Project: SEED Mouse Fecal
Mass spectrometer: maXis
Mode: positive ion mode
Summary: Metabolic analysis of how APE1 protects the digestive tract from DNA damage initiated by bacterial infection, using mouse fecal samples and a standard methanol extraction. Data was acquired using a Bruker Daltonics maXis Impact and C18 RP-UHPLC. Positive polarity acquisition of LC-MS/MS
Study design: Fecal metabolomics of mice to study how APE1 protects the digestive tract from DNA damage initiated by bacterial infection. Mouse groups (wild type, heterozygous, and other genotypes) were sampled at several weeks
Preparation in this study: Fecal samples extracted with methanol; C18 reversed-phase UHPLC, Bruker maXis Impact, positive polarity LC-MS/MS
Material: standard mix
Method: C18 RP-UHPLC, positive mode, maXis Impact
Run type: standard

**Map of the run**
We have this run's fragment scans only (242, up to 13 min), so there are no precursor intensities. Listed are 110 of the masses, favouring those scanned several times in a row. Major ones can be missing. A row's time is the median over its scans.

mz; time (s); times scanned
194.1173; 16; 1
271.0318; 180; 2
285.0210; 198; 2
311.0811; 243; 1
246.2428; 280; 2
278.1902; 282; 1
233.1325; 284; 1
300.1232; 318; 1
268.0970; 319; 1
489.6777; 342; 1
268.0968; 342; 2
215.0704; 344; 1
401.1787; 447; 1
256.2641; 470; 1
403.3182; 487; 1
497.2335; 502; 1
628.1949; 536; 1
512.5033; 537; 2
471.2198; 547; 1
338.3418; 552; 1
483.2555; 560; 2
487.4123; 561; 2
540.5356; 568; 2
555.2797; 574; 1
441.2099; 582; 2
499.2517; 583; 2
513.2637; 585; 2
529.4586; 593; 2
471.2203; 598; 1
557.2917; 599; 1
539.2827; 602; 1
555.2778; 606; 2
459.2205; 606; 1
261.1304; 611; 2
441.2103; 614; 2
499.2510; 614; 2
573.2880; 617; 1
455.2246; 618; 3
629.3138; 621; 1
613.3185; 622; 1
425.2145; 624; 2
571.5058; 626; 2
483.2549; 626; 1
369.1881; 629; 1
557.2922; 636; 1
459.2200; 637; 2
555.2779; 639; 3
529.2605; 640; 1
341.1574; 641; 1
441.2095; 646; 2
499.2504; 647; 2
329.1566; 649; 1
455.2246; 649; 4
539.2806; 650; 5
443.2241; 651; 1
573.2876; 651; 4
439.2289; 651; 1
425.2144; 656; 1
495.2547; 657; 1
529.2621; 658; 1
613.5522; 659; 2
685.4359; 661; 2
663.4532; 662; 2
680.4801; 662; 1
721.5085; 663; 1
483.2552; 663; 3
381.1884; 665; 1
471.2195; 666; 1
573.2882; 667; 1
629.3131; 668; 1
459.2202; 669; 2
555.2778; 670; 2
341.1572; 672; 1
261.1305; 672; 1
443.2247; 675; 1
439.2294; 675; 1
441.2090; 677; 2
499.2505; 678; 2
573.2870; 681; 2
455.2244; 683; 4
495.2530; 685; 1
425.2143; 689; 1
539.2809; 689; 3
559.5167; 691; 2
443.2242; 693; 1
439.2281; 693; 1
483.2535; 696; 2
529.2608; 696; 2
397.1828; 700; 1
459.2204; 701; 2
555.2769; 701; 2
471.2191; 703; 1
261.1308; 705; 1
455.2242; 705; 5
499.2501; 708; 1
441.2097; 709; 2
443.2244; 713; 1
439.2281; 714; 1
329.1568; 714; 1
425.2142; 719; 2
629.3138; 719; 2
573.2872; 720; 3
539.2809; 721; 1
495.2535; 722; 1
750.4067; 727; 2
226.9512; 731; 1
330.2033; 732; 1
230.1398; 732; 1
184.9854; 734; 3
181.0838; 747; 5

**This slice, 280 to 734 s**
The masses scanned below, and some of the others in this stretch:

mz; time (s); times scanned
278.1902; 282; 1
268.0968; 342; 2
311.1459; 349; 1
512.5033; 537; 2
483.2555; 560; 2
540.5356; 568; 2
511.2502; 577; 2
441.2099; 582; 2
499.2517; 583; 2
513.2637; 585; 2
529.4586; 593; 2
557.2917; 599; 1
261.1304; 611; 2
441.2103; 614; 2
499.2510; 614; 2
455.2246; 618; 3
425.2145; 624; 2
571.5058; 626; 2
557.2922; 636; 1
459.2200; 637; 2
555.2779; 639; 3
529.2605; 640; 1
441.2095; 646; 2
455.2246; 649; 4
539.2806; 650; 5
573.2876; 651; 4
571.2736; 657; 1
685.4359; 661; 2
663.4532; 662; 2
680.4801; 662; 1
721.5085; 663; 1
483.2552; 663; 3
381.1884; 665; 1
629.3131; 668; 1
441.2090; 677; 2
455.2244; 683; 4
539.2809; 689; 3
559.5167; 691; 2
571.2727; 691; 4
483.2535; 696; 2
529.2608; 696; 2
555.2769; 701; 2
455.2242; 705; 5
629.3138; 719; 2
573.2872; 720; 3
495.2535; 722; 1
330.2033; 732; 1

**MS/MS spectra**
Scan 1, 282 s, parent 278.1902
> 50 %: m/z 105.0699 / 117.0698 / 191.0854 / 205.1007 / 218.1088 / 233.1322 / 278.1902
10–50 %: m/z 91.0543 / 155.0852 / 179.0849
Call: The ion is C20H24N+. Class: Dibenzocycloheptenes. A better scan would help confirm this.
Peak formulas, by exact mass: 91.0543 C7H7+; 105.0699 C8H9+; 117.0698 C9H9+; 155.0852 C12H11+; 191.0854 C15H11+ (C5H13N lost); 205.1007 C16H13+ (C4H11N lost); 233.1322 C18H17+ (C2H7N lost); 278.1902 precursor

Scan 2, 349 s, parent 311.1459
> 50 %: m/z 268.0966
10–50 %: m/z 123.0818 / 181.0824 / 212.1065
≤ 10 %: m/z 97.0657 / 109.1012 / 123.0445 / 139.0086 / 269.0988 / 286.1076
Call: Candidate ion formulas, none certain: C16H23O6+ 0.09. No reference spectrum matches.

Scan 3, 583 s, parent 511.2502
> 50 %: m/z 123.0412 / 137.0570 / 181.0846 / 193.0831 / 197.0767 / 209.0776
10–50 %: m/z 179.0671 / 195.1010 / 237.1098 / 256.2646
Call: Best ion formula, uncertain: C22H35N6O8+. This spectrum alone may not be enough to confirm it.
Possible structures for C22H34N6O8 [M+H]+ (probability): CC(NC(=O)C1CCCN1C(=O)CNC(=O)C1CC(O)CN1C(=O)C1CCCN1C(=O)CN)C(=O)O (32%); none of these (68%)

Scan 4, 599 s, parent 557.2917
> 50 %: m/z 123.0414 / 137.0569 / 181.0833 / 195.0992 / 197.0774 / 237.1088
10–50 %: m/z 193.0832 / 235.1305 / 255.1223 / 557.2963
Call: Candidate ion formulas, none certain: C26H46NaO11+ 0.11. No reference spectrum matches.

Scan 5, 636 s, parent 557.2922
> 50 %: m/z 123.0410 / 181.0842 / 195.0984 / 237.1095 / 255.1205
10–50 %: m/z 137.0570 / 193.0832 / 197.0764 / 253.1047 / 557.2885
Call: Candidate ion formulas, none certain: C26H46NaO11+ 0.13. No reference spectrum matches.

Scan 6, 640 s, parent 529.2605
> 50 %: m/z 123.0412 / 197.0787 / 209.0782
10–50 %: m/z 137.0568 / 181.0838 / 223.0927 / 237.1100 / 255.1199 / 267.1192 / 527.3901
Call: Candidate ion formulas, none certain: C24H42NaO11+ 0.09. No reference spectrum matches.

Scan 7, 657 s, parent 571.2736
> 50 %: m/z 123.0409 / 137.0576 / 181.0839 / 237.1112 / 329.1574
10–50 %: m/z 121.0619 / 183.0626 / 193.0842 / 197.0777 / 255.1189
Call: Candidate ion formulas, none certain: C26H44NaO12+ 0.11. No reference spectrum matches.

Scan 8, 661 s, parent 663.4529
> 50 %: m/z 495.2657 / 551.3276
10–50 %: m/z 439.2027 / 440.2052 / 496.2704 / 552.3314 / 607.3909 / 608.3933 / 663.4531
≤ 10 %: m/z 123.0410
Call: [M+H]+ of Tris(2,4-di-tert-butylphenyl)phosphate (C42H63O4P); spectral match. CC(C)(C)c1ccc(OP(=O)(Oc2ccc(C(C)(C)C)cc2C(C)(C)C)Oc2ccc(C(C)(C)C)cc2C(C)(C)C)c(C(C)(C)C)c1.
Peak formulas, by exact mass: 439.2027 C26H32O4P+; 495.2657 C30H40O4P+; 551.3276 C34H48O4P+; 607.3909 C38H56O4P+ (C4H8 lost); 663.4531 precursor

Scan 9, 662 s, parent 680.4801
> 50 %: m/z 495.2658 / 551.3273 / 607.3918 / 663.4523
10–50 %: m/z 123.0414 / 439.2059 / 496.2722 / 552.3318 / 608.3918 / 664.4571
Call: Elutes with scan 8, and together they fit one molecule, C42H63O4P, as [M+H]+ there and [M+NH4]+ here. So this ion is probably C42H67NO4P+.
Peak formulas, by exact mass: 439.2059 C26H32O4P+; 495.2658 C30H40O4P+; 551.3273 C34H48O4P+; 607.3918 C38H56O4P+ (C4H11N lost); 608.3918 C37H55NO4P+ (C5H12 lost); 663.4523 C42H64O4P+ (NH3 lost)

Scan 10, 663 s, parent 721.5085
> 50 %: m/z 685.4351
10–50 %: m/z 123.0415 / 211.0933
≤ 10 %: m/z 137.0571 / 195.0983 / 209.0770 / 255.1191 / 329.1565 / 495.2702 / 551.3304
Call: Best ion formula, uncertain: C44H70N2O4P+. This ion alone may not settle the call. Much of the strong signal is not assigned to this ion.

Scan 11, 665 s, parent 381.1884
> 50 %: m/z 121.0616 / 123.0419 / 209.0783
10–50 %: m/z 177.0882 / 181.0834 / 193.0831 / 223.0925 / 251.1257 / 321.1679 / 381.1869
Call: Losses from the precursor: C2H4O2 to 321.1679. Candidate ion formulas, none certain: C18H30NaO7+ 0.12. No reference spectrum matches.

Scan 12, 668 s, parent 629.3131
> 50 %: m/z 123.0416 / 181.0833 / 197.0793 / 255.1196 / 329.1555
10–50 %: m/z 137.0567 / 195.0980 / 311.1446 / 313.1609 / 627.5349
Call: Candidate ion formulas, none certain: C29H50NaO13+ 0.10. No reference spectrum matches.

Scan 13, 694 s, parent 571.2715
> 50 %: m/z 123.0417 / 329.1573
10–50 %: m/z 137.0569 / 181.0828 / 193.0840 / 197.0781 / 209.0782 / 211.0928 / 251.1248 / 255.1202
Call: Candidate ion formulas, none certain: C26H44NaO12+ 0.11. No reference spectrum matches.

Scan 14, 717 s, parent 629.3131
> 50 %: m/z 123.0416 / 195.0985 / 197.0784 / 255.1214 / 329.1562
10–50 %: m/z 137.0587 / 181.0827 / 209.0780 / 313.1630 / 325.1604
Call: Candidate ion formulas, none certain: C29H50NaO13+ 0.09. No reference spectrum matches.

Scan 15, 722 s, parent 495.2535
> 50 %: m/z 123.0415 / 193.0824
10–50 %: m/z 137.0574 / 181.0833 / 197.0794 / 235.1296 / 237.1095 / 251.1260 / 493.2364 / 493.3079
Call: Candidate ion formulas, none certain: C24H40NaO9+ 0.08. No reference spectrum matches.

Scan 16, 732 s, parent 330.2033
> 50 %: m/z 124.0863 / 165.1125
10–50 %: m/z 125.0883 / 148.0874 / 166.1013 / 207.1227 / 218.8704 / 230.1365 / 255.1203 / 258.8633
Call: Candidate ion formulas, none certain: C15H28N3O5+ 0.13. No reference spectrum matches.

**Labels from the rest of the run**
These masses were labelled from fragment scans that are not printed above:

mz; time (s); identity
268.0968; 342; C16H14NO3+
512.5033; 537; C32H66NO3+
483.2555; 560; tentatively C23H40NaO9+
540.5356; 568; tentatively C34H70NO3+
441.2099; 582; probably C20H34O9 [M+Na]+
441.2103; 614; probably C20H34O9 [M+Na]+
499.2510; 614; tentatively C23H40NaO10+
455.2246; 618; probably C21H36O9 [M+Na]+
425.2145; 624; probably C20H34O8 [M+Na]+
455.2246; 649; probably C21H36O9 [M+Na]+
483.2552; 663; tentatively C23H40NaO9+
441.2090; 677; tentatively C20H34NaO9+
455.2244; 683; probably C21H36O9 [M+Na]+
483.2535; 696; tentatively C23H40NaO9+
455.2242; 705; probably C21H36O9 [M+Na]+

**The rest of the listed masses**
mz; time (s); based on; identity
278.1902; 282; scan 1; probably C20H24N+
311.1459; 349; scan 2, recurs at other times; unknown (perhaps background, or a peak's tail)
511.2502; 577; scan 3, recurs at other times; tentatively C22H35N6O8+ (perhaps background, or a peak's tail)
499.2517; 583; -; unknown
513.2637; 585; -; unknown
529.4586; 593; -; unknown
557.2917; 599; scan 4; unknown
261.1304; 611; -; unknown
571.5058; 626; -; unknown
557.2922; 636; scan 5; unknown
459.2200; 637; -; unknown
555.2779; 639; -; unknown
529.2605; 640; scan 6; unknown
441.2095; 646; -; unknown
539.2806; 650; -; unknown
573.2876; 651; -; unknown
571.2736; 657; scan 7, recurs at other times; unknown (perhaps background, or a peak's tail)
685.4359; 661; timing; probably [M+Na]+ of the molecule that gives 663.4532 (putatively Tris(2,4-di-tert-butylphenyl)phosphate), usually a lab contaminant
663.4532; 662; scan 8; putatively Tris(2,4-di-tert-butylphenyl)phosphate, C42H63O4P [M+H]+, usually a lab contaminant
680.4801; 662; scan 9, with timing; probably [M+NH4]+ of the molecule that gives 663.4532 (putatively Tris(2,4-di-tert-butylphenyl)phosphate), usually a lab contaminant
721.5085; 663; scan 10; tentatively C44H70N2O4P+ (the spectrum may be mixed)
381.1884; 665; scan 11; unknown
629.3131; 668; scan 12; unknown
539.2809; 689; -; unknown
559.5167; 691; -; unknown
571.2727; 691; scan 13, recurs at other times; unknown (perhaps background, or a peak's tail)
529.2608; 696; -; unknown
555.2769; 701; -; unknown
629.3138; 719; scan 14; unknown
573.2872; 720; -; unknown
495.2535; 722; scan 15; unknown
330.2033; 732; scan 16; unknown

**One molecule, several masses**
- At 662 s, 3 masses probably come from one molecule, putatively Tris(2,4-di-tert-butylphenyl)phosphate (C42H63O4P), usually a lab contaminant: 663.4532 [M+H]+, 685.4359 [M+Na]+ and 680.4801 [M+NH4]+.